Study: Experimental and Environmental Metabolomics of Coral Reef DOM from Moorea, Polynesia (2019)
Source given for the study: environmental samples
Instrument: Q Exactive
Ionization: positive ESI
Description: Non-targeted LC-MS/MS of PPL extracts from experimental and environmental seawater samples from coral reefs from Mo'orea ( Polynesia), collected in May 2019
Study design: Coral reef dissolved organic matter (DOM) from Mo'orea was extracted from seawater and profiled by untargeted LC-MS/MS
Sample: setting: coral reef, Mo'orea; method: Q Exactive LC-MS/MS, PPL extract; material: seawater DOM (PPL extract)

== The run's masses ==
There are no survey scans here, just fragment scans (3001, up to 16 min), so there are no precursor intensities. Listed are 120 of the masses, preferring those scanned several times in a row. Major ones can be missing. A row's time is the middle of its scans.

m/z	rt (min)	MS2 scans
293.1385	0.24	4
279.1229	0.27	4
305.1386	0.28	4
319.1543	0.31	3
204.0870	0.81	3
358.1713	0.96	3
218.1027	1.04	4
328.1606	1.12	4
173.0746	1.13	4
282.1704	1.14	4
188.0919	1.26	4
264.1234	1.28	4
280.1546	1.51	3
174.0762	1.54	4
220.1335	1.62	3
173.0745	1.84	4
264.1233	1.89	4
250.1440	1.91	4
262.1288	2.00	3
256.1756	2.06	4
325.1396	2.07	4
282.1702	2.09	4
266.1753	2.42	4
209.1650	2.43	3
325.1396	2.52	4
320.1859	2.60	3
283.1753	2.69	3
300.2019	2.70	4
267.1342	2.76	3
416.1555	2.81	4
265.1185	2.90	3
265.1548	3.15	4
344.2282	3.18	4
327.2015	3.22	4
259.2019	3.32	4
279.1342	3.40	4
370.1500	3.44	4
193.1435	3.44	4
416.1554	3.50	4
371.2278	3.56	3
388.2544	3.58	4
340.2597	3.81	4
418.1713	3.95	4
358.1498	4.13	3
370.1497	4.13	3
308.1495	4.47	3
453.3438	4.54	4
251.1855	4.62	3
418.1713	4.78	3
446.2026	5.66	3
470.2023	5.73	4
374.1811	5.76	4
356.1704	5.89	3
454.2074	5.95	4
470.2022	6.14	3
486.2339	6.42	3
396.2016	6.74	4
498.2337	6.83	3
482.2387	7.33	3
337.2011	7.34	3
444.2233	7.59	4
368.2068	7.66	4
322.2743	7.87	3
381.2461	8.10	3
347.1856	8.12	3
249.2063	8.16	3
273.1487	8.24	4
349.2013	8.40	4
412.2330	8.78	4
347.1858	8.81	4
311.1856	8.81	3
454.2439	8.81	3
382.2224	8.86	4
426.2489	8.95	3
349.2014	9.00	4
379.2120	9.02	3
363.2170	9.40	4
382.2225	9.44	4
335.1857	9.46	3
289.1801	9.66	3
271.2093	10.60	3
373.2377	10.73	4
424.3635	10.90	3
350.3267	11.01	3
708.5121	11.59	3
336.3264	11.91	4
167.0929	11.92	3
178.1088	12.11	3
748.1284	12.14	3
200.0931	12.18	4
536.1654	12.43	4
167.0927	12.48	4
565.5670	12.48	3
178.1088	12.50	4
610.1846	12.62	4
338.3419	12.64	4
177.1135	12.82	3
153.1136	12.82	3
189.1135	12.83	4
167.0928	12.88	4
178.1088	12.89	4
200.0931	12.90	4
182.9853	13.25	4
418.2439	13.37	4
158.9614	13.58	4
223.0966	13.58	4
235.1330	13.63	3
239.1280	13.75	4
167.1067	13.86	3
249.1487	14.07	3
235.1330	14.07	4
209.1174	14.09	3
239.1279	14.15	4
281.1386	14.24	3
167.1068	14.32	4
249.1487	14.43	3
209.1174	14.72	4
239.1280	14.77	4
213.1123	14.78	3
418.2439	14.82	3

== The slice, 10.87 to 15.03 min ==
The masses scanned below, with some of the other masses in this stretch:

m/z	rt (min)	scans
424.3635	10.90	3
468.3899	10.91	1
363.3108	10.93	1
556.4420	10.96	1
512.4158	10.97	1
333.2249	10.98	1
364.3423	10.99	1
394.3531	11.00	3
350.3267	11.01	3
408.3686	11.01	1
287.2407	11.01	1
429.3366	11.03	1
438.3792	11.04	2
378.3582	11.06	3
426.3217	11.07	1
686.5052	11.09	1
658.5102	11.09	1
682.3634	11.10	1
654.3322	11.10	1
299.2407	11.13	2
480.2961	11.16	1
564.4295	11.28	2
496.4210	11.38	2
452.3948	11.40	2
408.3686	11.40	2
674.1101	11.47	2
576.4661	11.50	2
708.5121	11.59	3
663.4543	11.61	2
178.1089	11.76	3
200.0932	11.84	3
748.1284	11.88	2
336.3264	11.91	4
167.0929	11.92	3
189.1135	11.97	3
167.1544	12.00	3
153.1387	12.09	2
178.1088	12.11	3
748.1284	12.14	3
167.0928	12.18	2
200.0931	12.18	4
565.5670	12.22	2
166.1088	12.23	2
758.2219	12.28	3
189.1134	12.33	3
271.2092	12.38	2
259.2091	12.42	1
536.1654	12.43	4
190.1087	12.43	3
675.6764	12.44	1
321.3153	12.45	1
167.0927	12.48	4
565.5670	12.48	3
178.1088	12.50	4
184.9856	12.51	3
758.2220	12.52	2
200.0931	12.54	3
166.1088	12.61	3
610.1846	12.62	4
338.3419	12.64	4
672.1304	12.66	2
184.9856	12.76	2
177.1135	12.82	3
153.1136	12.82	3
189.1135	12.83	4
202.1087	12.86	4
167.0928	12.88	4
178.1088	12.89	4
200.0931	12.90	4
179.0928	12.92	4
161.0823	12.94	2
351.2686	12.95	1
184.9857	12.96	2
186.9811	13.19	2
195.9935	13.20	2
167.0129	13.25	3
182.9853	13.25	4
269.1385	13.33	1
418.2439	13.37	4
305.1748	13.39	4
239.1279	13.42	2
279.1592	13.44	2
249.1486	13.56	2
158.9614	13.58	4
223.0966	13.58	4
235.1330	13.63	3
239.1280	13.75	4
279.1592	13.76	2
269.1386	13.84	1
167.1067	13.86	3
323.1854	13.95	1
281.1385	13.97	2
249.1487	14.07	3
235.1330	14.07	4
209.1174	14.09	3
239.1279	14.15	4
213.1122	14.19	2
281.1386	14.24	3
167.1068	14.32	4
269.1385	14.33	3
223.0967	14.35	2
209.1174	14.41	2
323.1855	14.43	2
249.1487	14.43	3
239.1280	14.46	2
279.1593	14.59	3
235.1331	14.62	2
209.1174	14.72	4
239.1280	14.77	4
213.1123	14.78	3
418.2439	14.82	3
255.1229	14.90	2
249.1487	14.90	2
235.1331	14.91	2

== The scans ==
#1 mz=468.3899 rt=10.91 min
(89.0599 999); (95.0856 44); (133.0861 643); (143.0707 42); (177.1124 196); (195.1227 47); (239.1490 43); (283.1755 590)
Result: Likely formula C24H50O7 ([M+NH4]+, ion C24H54NO7+). Likely class: Organooxygen compounds.
Candidates for C24H50O7 [M+NH4]+, with the chance of each: Hexaethylene glycol monododecyl ether, CCCCCCCCCCCCOCCOCCOCCOCCOCCOCCO: 0.38 | CCCCCCCCCCC(C)OCCOCCOCCOCCOCCOCCO (in silico): 0.05 | none of these: 0.57
Fragment ions: 95.0856 = C7H11+ | 143.0707 = C7H11O3+ | 195.1227 = C8H19O5+ | 239.1490 = C10H23O6+ | 283.1755 = C12H27O7+ loss of C12H27N

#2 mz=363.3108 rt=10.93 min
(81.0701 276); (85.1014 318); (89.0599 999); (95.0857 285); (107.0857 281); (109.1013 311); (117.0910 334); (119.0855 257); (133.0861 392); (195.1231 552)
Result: [M+H]+ of C20H42O5; probably 3,6,9,12-Tetraoxatetracosan-1-ol, CCCCCCCCCCCCOCCOCCOCCOCCO or a near isomer. Likely class: Organooxygen compounds.
Candidates for C20H42O5 [M+H]+, with the chance of each: 3,6,9,12-Tetraoxatetracosan-1-ol, CCCCCCCCCCCCOCCOCCOCCOCCO: 0.15 | none of these: 0.85
Fragment ions: 81.0701 = C6H9+ | 85.1014 = C6H13+ | 95.0857 = C7H11+ | 107.0857 = C8H11+ | 109.1013 = C8H13+ | 117.0910 = C6H13O2+ | 119.0855 = C9H11+ | 195.1231 = C8H19O5+ loss of C12H24

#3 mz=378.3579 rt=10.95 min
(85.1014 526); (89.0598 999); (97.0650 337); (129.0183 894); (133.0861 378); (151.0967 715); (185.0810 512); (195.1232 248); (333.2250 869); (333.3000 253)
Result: [M+NH4]+ of C21H44O4; a weak lead is 2-[2-(2-pentadecoxyethoxy)ethoxy]ethanol, CCCCCCCCCCCCCCCOCCOCCOCCO or something close to it.
Candidates for C21H44O4 [M+NH4]+, with the chance of each: 2-[2-(2-pentadecoxyethoxy)ethoxy]ethanol, CCCCCCCCCCCCCCCOCCOCCOCCO: 0.22 | none of these: 0.78
Fragment ions: 85.1014 = C6H13+ | 97.0650 = C6H9O+ | 151.0967 = C6H15O4+ | 333.3000 = C19H41O4+ loss of C2H7N

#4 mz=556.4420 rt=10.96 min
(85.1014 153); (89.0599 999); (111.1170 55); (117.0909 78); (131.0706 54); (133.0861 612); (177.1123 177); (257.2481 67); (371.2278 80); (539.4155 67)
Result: [M+NH4]+ of C28H58O9; a weak lead is Octaethylene glycol monododecyl ether, CCCCCCCCCCCCOCCOCCOCCOCCOCCOCCOCCOCCO or something close to it. Likely class: Organooxygen compounds.
Fragment ions: 85.1014 = C6H13+ | 89.0599 = C4H9O2+ | 111.1170 = C8H15+ | 117.0909 = C6H13O2+ | 131.0706 = C6H11O3+ | 177.1123 = C8H17O4+ | 257.2481 = C16H33O2+ | 371.2278 = C16H35O9+ loss of C12H27N | 539.4155 = C28H59O9+ loss of NH3

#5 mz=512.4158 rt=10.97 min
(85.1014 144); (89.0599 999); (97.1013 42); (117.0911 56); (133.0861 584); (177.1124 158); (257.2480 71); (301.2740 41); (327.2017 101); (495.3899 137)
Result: [M+NH4]+ of C26H54O8; probably Dodecylheptaglycol, CCCCCCCCCCCCOCCOCCOCCOCCOCCOCCOCCO or a near isomer. Likely class: Organooxygen compounds.
Fragment ions: 85.1014 = C6H13+ | 89.0599 = C4H9O2+ | 97.1013 = C7H13+ | 117.0911 = C6H13O2+ | 177.1124 = C8H17O4+ | 257.2480 = C16H33O2+ | 327.2017 = C14H31O8+ loss of C12H27N | 495.3899 = C26H55O8+ loss of NH3

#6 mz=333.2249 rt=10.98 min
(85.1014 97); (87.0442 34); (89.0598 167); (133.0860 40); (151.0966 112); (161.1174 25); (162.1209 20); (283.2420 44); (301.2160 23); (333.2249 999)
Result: By mass alone: 151.0966 C6H15O4+, 89.0598 C4H9O2+, 87.0442 C4H7O2+, 85.1014 C6H13+. No confident formula. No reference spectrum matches.

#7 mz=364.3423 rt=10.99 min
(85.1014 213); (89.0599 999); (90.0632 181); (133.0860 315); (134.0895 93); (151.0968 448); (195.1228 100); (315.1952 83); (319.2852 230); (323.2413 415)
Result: [M+NH4]+ of C20H42O4; a weak lead is 2-[2-(2-tetradecoxyethoxy)ethoxy]ethanol, CCCCCCCCCCCCCCOCCOCCOCCO or something close to it. Likely class: Organooxygen compounds.
Candidates for C20H42O4 [M+NH4]+, with the chance of each: 2-[2-(2-tetradecoxyethoxy)ethoxy]ethanol, CCCCCCCCCCCCCCOCCOCCOCCO: 0.22 | none of these: 0.78
Fragment ions: 85.1014 = C6H13+ | 151.0968 = C6H15O4+ | 319.2852 = C18H39O4+ loss of C2H7N

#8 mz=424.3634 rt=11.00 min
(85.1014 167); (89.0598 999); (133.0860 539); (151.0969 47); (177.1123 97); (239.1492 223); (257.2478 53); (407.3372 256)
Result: [M+NH4]+ of C22H46O6; probably Laureth-5, CCCCCCCCCCCCOCCOCCOCCOCCOCCO or a near isomer. Likely class: Organooxygen compounds.
Fragment ions: 85.1014 = C6H13+ | 151.0969 = C6H15O4+ | 239.1492 = C10H23O6+ loss of C12H27N | 407.3372 = C22H47O6+ loss of NH3

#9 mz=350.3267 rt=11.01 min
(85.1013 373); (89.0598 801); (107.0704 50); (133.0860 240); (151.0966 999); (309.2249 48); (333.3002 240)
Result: [M+NH4]+ of C19H40O4; a weak lead is 2-[2-(2-tridecoxyethoxy)ethoxy]ethanol, CCCCCCCCCCCCCOCCOCCOCCO or something close to it. Likely class: Organooxygen compounds.
Fragment ions: 85.1013 = C6H13+ | 107.0704 = C4H11O3+ | 151.0966 = C6H15O4+ loss of C13H29N | 333.3002 = C19H41O4+ loss of NH3

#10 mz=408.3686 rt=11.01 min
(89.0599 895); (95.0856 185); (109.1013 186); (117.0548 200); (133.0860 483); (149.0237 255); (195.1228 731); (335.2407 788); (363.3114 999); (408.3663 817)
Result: Neutral losses: C2H7N to 363.3114. By mass alone: 117.0548 C5H9O3+, 109.1013 C8H13+, 95.0856 C7H11+, 89.0599 C4H9O2+. No confident formula. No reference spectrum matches.

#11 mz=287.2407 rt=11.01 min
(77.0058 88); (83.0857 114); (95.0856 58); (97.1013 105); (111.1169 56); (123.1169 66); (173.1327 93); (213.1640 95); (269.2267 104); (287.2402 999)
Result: Likely formula C17H34OS ([M+H]+, ion C17H35OS+).
Fragment ions: 77.0058 = C2H5OS+ | 83.0857 = C6H11+ | 95.0856 = C7H11+ | 97.1013 = C7H13+ loss of C10H22OS | 111.1169 = C8H15+ loss of C9H20OS | 123.1169 = C9H15+ | 287.2402 = precursor

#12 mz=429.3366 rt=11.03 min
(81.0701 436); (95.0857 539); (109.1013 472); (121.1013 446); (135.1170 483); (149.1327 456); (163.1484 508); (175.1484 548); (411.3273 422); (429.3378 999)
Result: Ion formula C28H45O3+; adduct and structure open.
Fragment ions: 81.0701 = C6H9+ | 95.0857 = C7H11+ | 109.1013 = C8H13+ | 121.1013 = C9H13+ | 135.1170 = C10H15+ | 149.1327 = C11H17+ | 163.1484 = C12H19+ | 175.1484 = C13H19+ | 411.3273 = C28H43O2+ loss of H2O | 429.3378 = precursor

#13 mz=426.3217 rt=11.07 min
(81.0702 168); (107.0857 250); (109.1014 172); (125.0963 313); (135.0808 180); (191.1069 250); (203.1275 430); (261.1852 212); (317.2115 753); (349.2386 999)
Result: Likely formula C24H40O5 ([M+NH4]+, ion C24H44NO5+).
Fragment ions: 81.0702 = C6H9+ | 107.0857 = C8H11+ | 109.1014 = C8H13+ | 125.0963 = C8H13O+ | 135.0808 = C9H11O+ | 191.1069 = C12H15O2+ | 203.1275 = C10H19O4+ | 349.2386 = C21H33O4+

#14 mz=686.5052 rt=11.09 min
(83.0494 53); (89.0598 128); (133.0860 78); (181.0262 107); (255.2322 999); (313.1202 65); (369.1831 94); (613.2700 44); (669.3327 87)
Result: Likely formula C34H68O12 ([M+NH4]+, ion C34H72NO12+). Likely class: Fatty Acyls.
Candidates for C34H68O12 [M+NH4]+, with the chance of each: CCCCCCCCCCCCCC(=O)OCCOCCOCCOCCOCCOCCOCCOCCOCCOCCO: 0.47 | none of these: 0.53
Fragment ions: 83.0494 = C5H7O+ | 89.0598 = C4H9O2+ | 255.2322 = C16H31O2+

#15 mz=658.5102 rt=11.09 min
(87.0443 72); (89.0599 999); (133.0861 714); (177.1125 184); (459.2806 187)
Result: Likely formula C33H68O11 ([M+NH4]+, ion C33H72NO11+). Likely class: Organooxygen compounds.
Candidates for C33H68O11 [M+NH4]+, with the chance of each: C13-Alcohol-10-ethoxylate, CCCCCCCCCCCCCOCCOCCOCCOCCOCCOCCOCCOCCOCCOCCO: 0.23 | CCCCCCCCCCCC(C)OCCOCCOCCOCCOCCOCCOCCOCCOCCOCCO: 0.20 | CC(C)CCCCCCCCCCOCCOCCOCCOCCOCCOCCOCCOCCOCCOCCO: 0.05 | none of these: 0.52
Fragment ions: 87.0443 = C4H7O2+ | 89.0599 = C4H9O2+ | 177.1125 = C8H17O4+ | 459.2806 = C20H43O11+ loss of C13H29N

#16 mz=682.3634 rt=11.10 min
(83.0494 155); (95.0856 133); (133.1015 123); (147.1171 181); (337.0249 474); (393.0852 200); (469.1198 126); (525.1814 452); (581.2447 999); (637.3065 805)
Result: Neutral losses: C2H7N to 637.3065. By mass alone: 147.1171 C11H15+, 95.0856 C7H11+, 83.0494 C5H7O+. No confident formula. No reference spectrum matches.

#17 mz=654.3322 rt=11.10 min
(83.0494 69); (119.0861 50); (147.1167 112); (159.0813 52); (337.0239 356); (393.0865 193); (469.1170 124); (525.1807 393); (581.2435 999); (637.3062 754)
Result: Tentatively CC(C)(C)c1ccc(OP2(=O)OCC3(CO2)COP(=O)(Oc2ccc(C(C)(C)C)cc2C(C)(C)C)OC3)c(C(C)(C)C)c1 (C33H50O8P2, [M+NH4]+). Likely class: Organic phosphoric acids and derivatives.
Candidates for C33H50O8P2 [M+NH4]+, with the chance of each: CC(C)(C)c1ccc(OP2(=O)OCC3(CO2)COP(=O)(Oc2ccc(C(C)(C)C)cc2C(C)(C)C)OC3)c(C(C)(C)C)c1: 0.64 | none of these: 0.36
Fragment ions: 83.0494 = C5H7O+ | 119.0861 = C9H11+ | 147.1167 = C11H15+ | 159.0813 = C11H11O+ | 337.0239 = C11H15O8P2+ | 393.0865 = C15H23O8P2+ | 469.1170 = C21H27O8P2+ loss of C12H27N | 525.1807 = C25H35O8P2+ loss of C8H19N | 581.2435 = C29H43O8P2+ loss of C4H11N | 637.3062 = C33H51O8P2+ loss of NH3

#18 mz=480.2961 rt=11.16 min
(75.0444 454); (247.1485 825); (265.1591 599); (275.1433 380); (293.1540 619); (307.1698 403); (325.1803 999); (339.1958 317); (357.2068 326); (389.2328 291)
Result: Neutral losses: C3H9NO2 to 389.2328. By mass alone: 75.0444 C3H7O2+. No confident formula. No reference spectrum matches.

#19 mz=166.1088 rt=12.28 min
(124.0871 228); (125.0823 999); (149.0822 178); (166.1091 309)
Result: Ion formula C7H12N5+; adduct and structure open.
Fragment ions: 124.0871 = C6H10N3+ loss of CH2N2 | 125.0823 = C5H9N4+ loss of C2H3N | 149.0822 = C7H9N4+ loss of NH3 | 166.1091 = precursor

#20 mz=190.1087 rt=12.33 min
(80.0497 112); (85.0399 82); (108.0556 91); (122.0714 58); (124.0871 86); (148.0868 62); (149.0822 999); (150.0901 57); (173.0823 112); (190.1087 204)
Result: Ion formula C9H12N5+; adduct and structure open.
Fragment ions: 80.0497 = C5H6N+ loss of C4H6N4 | 108.0556 = C5H6N3+ loss of C4H6N2 | 122.0714 = C6H8N3+ loss of C3H4N2 | 124.0871 = C6H10N3+ loss of C3H2N2 | 148.0868 = C8H10N3+ loss of CH2N2 | 149.0822 = C7H9N4+ loss of C2H3N | 173.0823 = C9H9N4+ loss of NH3 | 190.1087 = precursor

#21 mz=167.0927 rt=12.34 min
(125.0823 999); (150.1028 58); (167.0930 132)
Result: Likely formula C7H10N4O ([M+H]+, ion C7H11N4O+). Likely class: Organonitrogen compounds.
Candidates for C7H10N4O [M+H]+, with the chance of each: CC(=O)Nc1nc(C)nc(C)n1 (in silico): 0.06 | CC(=O)Nc1nnc(C)c(C)n1 (in silico): 0.05 | N-[6-(methylamino)pyrimidin-4-yl]acetamide, CNc1cc(NC(C)=O)ncn1: 0.04 | none of these: 0.85
Fragment ions: 125.0823 = C5H9N4+ loss of C2H2O | 167.0930 = precursor

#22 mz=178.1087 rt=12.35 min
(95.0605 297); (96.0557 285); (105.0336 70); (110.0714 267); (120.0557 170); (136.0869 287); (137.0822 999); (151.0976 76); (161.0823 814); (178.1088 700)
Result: Ion formula C8H12N5+; adduct and structure open.
Fragment ions: 95.0605 = C5H7N2+ loss of C3H5N3 | 96.0557 = C4H6N3+ loss of C4H6N2 | 110.0714 = C5H8N3+ loss of C3H4N2 | 120.0557 = C6H6N3+ loss of C2H6N2 | 136.0869 = C7H10N3+ loss of CH2N2 | 137.0822 = C6H9N4+ loss of C2H3N | 151.0976 = C7H11N4+ loss of HCN | 161.0823 = C8H9N4+ loss of NH3 | 178.1088 = precursor

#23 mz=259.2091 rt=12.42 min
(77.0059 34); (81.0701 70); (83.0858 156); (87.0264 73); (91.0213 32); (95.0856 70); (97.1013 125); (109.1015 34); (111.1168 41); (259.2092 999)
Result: Likely formula C15H30OS ([M+H]+, ion C15H31OS+).
Fragment ions: 77.0059 = C2H5OS+ loss of C13H26 | 81.0701 = C6H9+ | 83.0858 = C6H11+ loss of C9H20OS | 87.0264 = C4H7S+ loss of C11H24O | 91.0213 = C3H7OS+ loss of C12H24 | 95.0856 = C7H11+ | 97.1013 = C7H13+ loss of C8H18OS | 109.1015 = C8H13+ | 111.1168 = C8H15+ loss of C7H16OS | 259.2092 = precursor

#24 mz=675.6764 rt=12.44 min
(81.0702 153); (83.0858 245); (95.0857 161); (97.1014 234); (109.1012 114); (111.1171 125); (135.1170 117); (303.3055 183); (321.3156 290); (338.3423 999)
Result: Ion formula C44H87N2O2+; adduct and structure open. Likely class: Fatty Acyls.
Fragment ions: 81.0702 = C6H9+ | 83.0858 = C6H11+ | 95.0857 = C7H11+ | 97.1014 = C7H13+ | 109.1012 = C8H13+ | 111.1171 = C8H15+ | 135.1170 = C10H15+ | 303.3055 = C22H39+ | 321.3156 = C22H41O+ | 338.3423 = C22H44NO+

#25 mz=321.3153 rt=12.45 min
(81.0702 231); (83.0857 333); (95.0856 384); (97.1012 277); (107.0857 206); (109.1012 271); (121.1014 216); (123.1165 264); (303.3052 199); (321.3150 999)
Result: Ion formula C22H41O+; adduct and structure open. Possibly formed in the source.
Fragment ions: 81.0702 = C6H9+ | 83.0857 = C6H11+ | 95.0856 = C7H11+ | 97.1012 = C7H13+ | 107.0857 = C8H11+ | 109.1012 = C8H13+ | 121.1014 = C9H13+ | 123.1165 = C9H15+ loss of C13H26O | 303.3052 = C22H39+ loss of H2O | 321.3150 = precursor

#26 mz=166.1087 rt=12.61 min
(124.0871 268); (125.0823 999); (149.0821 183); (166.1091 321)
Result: Ion formula C7H12N5+; adduct and structure open.
Fragment ions: 124.0871 = C6H10N3+ loss of CH2N2 | 125.0823 = C5H9N4+ loss of C2H3N | 149.0821 = C7H9N4+ loss of NH3 | 166.1091 = precursor

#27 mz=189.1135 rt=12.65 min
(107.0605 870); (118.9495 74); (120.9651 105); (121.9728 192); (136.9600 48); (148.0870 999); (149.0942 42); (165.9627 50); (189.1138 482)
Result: Ion formula C10H13N4+; adduct and structure open.
Fragment ions: 107.0605 = C6H7N2+ loss of C4H6N2 | 148.0870 = C8H10N3+ loss of C2H3N | 189.1138 = precursor

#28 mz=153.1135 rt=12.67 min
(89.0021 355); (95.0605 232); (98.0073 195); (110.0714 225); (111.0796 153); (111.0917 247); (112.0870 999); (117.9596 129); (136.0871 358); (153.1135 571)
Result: Ion formula C7H13N4+; adduct and structure open.
Fragment ions: 95.0605 = C5H7N2+ loss of C2H6N2 | 110.0714 = C5H8N3+ loss of C2H5N | 111.0917 = C6H11N2+ loss of CH2N2 | 112.0870 = C5H10N3+ loss of C2H3N | 136.0871 = C7H10N3+ loss of NH3 | 153.1135 = precursor

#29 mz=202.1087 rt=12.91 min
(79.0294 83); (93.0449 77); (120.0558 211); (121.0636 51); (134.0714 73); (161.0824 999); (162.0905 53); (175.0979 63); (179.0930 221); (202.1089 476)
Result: Ion formula C10H12N5+; adduct and structure open.
Fragment ions: 79.0294 = C4H3N2+ loss of C6H9N3 | 93.0449 = C5H5N2+ loss of C5H7N3 | 120.0558 = C6H6N3+ loss of C4H6N2 | 134.0714 = C7H8N3+ loss of C3H4N2 | 161.0824 = C8H9N4+ loss of C2H3N | 175.0979 = C9H11N4+ loss of HCN | 202.1089 = precursor

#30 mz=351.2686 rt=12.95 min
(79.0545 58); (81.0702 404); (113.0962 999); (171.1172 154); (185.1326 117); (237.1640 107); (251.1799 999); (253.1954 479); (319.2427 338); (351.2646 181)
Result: Level 4: C25H35O+.
Fragment ions: 79.0545 = C6H7+ | 81.0702 = C6H9+ | 113.0962 = C7H13O+ | 171.1172 = C13H15+ loss of C12H20O | 185.1326 = C14H17+ loss of C11H18O | 237.1640 = C18H21+ loss of C7H14O | 251.1799 = C19H23+ loss of C6H12O | 253.1954 = C19H25+ loss of C6H10O | 319.2427 = C24H31+ loss of CH4O | 351.2646 = precursor

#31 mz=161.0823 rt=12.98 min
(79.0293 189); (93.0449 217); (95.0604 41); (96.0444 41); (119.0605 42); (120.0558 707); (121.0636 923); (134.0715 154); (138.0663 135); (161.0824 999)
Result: Ion formula C8H9N4+; adduct and structure open.
Fragment ions: 79.0293 = C4H3N2+ loss of C4H6N2 | 93.0449 = C5H5N2+ loss of C3H4N2 | 95.0604 = C5H7N2+ loss of C3H2N2 | 119.0605 = C7H7N2+ loss of CH2N2 | 120.0558 = C6H6N3+ loss of C2H3N | 121.0636 = C6H7N3+• | 134.0715 = C7H8N3+ loss of HCN | 161.0824 = precursor

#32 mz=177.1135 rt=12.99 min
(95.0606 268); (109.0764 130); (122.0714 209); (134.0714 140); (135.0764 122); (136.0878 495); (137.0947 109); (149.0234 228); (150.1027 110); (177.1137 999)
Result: Ion formula C9H13N4+; adduct and structure open.
Fragment ions: 95.0606 = C5H7N2+ loss of C4H6N2 | 109.0764 = C6H9N2+ loss of C3H4N2 | 122.0714 = C6H8N3+ loss of C3H5N | 134.0714 = C7H8N3+ loss of C2H5N | 136.0878 = C7H10N3+ loss of C2H3N | 137.0947 = C7H11N3+• | 150.1027 = C8H12N3+ loss of HCN | 177.1137 = precursor

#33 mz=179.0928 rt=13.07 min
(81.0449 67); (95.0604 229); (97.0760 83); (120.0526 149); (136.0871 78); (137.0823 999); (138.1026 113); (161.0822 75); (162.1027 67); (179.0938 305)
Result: Ion formula C8H11N4O+; adduct and structure open.
Fragment ions: 81.0449 = C4H5N2+ loss of C4H6N2O | 95.0604 = C5H7N2+ loss of C3H4N2O | 97.0760 = C5H9N2+ loss of C3H2N2O | 136.0871 = C7H10N3+ loss of HNCO | 137.0823 = C6H9N4+ loss of C2H2O | 161.0822 = C8H9N4+ loss of H2O | 179.0938 = precursor

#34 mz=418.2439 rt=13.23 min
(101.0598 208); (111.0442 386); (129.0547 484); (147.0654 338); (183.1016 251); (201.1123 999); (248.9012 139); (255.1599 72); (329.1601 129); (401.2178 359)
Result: Ion formula C20H36NO8+; adduct and structure open.
Fragment ions: 101.0598 = C5H9O2+ | 111.0442 = C6H7O2+ | 129.0547 = C6H9O3+ | 147.0654 = C6H11O4+ | 183.1016 = C10H15O3+ | 201.1123 = C10H17O4+ | 255.1599 = C14H23O4+ loss of C6H13NO4 | 329.1601 = C16H25O7+ loss of C4H11NO | 401.2178 = C20H33O8+ loss of NH3

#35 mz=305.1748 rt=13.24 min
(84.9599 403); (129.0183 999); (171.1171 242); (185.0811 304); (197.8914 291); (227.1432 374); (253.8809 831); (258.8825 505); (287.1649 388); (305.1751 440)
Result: Tentative composition C18H25O4+.
Fragment ions: 129.0183 = C5H5O4+ loss of C13H20 | 171.1171 = C13H15+ loss of C5H10O4 | 185.0811 = C9H13O4+ loss of C9H12 | 227.1432 = C16H19O+ loss of C2H6O3 | 287.1649 = C18H23O3+ loss of H2O | 305.1751 = precursor

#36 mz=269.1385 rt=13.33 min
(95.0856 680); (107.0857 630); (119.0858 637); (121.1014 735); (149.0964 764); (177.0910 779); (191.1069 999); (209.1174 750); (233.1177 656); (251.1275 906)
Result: Ion formula C14H21O5+; adduct and structure open.
Fragment ions: 95.0856 = C7H11+ loss of C7H10O5 | 107.0857 = C8H11+ loss of C6H10O5 | 119.0858 = C9H11+ loss of C5H10O5 | 121.1014 = C9H13+ loss of C5H8O5 | 149.0964 = C10H13O+ loss of C4H8O4 | 177.0910 = C11H13O2+ loss of C3H8O3 | 191.1069 = C12H15O2+ loss of C2H6O3 | 209.1174 = C12H17O3+ loss of C2H4O2 | 233.1177 = C14H17O3+ loss of 2 H2O | 251.1275 = C14H19O4+ loss of H2O

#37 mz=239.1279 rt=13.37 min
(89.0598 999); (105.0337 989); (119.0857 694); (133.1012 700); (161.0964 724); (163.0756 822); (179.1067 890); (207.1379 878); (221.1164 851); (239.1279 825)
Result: Likely formula C13H18O4 ([M+H]+, ion C13H19O4+).
Fragment ions: 89.0598 = C4H9O2+ loss of C9H10O2 | 105.0337 = C7H5O+ loss of C6H14O3 | 119.0857 = C9H11+ loss of C4H8O4 | 161.0964 = C11H13O+ loss of C2H6O3 | 163.0756 = C10H11O2+ loss of C3H8O2 | 179.1067 = C11H15O2+ loss of C2H4O2 | 239.1279 = precursor

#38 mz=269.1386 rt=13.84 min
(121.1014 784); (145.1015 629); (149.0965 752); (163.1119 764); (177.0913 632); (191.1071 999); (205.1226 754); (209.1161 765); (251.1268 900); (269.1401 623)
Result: Likely formula C14H20O5 ([M+H]+, ion C14H21O5+).
Fragment ions: 121.1014 = C9H13+ loss of C5H8O5 | 149.0965 = C10H13O+ loss of C4H8O4 | 163.1119 = C11H15O+ loss of C3H6O4 | 177.0913 = C11H13O2+ loss of C3H8O3 | 191.1071 = C12H15O2+ loss of C2H6O3 | 205.1226 = C13H17O2+ loss of CH2O2 + H2O | 269.1401 = precursor

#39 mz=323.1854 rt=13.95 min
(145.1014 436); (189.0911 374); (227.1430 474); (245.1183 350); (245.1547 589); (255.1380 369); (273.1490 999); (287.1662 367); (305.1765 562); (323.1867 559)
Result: Likely formula C18H26O5 ([M+H]+, ion C18H27O5+).
Fragment ions: 189.0911 = C12H13O2+ loss of C6H14O3 | 227.1430 = C16H19O+ | 245.1183 = C15H17O3+ | 245.1547 = C16H21O2+ loss of C2H6O3 | 255.1380 = C17H19O2+ | 273.1490 = C17H21O3+ | 323.1867 = precursor

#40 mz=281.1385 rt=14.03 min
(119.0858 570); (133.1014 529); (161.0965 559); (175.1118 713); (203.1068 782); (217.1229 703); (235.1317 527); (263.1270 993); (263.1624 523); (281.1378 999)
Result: Likely formula C15H20O5 ([M+H]+, ion C15H21O5+).
Fragment ions: 119.0858 = C9H11+ loss of C6H10O5 | 161.0965 = C11H13O+ loss of C4H8O4 | 175.1118 = C12H15O+ loss of C3H6O4 | 203.1068 = C13H15O2+ loss of C2H6O3 | 217.1229 = C14H17O2+ loss of CH2O2 + H2O | 281.1378 = precursor

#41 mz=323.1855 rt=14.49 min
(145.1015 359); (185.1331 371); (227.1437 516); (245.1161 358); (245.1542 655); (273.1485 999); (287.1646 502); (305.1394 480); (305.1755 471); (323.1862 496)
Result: Likely formula C18H26O5 ([M+H]+, ion C18H27O5+).
Fragment ions: 185.1331 = C14H17+ loss of C4H10O5 | 227.1437 = C16H19O+ | 245.1542 = C16H21O2+ loss of C2H6O3 | 273.1485 = C17H21O3+ | 287.1646 = C18H23O3+ loss of 2 H2O | 305.1755 = C18H25O4+ loss of H2O | 323.1862 = precursor

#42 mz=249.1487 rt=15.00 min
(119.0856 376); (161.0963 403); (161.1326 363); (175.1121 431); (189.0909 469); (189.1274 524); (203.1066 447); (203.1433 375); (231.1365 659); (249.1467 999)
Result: Neutral losses: CH2O2 to 203.1433, C2H6O to 203.1066, C2H4O2 to 189.1274. By mass alone: 161.1326 C12H17+, 119.0856 C9H11+. No confident formula. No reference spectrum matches.

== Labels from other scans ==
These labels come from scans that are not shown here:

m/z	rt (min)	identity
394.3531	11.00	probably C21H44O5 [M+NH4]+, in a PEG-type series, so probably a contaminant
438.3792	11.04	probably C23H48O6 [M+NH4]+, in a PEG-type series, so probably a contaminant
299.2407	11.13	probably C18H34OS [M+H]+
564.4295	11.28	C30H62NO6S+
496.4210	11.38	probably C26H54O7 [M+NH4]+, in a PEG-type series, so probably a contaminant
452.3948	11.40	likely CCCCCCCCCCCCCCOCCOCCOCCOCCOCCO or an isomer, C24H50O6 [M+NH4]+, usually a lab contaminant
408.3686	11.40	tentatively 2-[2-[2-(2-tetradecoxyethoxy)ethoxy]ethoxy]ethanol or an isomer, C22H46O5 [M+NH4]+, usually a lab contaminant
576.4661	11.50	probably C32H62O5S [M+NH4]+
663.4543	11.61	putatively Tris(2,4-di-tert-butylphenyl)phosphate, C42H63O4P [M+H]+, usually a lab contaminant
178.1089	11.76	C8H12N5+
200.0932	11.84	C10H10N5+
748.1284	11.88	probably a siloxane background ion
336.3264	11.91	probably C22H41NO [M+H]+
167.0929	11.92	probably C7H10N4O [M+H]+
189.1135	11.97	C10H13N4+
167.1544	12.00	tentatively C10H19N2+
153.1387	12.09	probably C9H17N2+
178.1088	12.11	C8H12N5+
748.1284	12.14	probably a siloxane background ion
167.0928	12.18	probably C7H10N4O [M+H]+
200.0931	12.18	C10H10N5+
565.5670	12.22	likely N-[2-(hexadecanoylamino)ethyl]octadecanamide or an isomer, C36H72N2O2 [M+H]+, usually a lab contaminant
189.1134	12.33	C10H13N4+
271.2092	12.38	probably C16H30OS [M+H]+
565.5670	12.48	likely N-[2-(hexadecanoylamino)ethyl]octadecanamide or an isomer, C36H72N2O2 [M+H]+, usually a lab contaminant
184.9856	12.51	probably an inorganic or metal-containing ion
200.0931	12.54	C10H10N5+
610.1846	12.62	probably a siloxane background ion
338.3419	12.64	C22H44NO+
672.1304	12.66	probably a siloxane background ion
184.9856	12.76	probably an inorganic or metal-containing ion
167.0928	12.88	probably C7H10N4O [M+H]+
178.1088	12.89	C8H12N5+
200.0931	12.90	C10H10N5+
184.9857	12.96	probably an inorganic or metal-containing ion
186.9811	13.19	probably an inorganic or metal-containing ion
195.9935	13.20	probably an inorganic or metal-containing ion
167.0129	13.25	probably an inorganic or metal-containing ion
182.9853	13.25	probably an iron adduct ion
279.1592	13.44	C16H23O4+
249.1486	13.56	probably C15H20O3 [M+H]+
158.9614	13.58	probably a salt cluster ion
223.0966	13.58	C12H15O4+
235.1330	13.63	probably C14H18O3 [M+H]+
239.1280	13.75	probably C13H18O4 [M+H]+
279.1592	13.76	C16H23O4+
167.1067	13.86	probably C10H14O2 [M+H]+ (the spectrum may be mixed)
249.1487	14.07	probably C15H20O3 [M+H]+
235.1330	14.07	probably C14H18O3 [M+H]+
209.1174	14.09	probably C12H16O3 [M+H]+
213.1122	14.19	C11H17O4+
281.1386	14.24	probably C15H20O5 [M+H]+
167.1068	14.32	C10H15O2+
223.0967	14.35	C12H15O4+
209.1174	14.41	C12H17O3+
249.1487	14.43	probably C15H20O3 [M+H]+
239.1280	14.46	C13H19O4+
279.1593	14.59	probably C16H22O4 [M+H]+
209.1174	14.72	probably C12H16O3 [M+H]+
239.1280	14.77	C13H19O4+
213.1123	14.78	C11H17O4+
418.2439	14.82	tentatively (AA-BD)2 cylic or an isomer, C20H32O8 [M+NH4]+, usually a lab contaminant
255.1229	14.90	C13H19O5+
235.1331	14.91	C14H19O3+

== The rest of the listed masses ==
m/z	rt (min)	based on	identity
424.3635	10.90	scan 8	likely Laureth-5 or an isomer, C22H46O6 [M+NH4]+, usually a lab contaminant
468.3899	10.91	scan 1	probably C24H50O7 [M+NH4]+, in a PEG-type series, so probably a contaminant
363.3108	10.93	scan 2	likely 3,6,9,12-Tetraoxatetracosan-1-ol or an isomer, C20H42O5 [M+H]+, usually a lab contaminant
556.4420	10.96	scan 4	tentatively Octaethylene glycol monododecyl ether or an isomer, C28H58O9 [M+NH4]+, usually a lab contaminant
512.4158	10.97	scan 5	likely Dodecylheptaglycol or an isomer, C26H54O8 [M+NH4]+, usually a lab contaminant
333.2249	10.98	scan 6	unknown
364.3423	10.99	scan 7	tentatively 2-[2-(2-tetradecoxyethoxy)ethoxy]ethanol or an isomer, C20H42O4 [M+NH4]+, usually a lab contaminant
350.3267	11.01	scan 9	tentatively 2-[2-(2-tridecoxyethoxy)ethoxy]ethanol or an isomer, C19H40O4 [M+NH4]+, usually a lab contaminant
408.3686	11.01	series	probably an ethoxylated polymer, one of a series with steps of C2H4O
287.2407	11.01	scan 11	probably C17H34OS [M+H]+
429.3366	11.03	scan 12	C28H45O3+
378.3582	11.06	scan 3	tentatively 2-[2-(2-pentadecoxyethoxy)ethoxy]ethanol or an isomer, C21H44O4 [M+NH4]+, usually a lab contaminant
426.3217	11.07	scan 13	probably C24H40O5 [M+NH4]+
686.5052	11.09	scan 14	probably C34H68O12 [M+NH4]+
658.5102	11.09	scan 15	probably C33H68O11 [M+NH4]+
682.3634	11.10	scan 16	unknown
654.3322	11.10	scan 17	tentatively CC(C)(C)c1ccc(OP2(=O)OCC3(CO2)COP(=O)(Oc2ccc(C(C)(C)C)cc2C(C)(C)C)OC3)c(C(C)(C)C)c1, C33H50O8P2 [M+NH4]+, usually a lab contaminant
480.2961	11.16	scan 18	unknown
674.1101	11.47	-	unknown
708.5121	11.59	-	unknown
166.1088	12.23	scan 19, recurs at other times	C7H12N5+ (perhaps background, or a peak's tail)
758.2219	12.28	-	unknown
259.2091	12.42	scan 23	probably C15H30OS [M+H]+
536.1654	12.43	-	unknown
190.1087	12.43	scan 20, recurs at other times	C9H12N5+ (perhaps background, or a peak's tail)
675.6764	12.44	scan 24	C44H87N2O2+
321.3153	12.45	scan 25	C22H41O+
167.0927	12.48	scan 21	probably C7H10N4O [M+H]+
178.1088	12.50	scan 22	C8H12N5+
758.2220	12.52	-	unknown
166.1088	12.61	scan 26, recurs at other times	C7H12N5+ (perhaps background, or a peak's tail)
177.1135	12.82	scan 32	C9H13N4+
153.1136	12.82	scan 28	C7H13N4+
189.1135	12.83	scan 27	C10H13N4+
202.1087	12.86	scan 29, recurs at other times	C10H12N5+ (perhaps background, or a peak's tail)
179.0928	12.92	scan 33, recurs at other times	C8H11N4O+ (perhaps background, or a peak's tail)
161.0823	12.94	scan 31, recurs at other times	C8H9N4+ (perhaps background, or a peak's tail)
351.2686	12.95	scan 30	C25H35O+
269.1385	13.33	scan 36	C14H21O5+
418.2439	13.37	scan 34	C20H36NO8+
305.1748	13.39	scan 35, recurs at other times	tentatively C18H25O4+ (perhaps background, or a peak's tail)
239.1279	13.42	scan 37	probably C13H18O4 [M+H]+
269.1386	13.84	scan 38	probably C14H20O5 [M+H]+
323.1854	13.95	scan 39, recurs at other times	probably C18H26O5 [M+H]+ (perhaps background, or a peak's tail)
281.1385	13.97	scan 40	probably C15H20O5 [M+H]+
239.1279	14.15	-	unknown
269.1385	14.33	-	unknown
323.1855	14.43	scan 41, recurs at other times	probably C18H26O5 [M+H]+ (perhaps background, or a peak's tail)
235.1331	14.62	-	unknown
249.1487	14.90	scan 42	unknown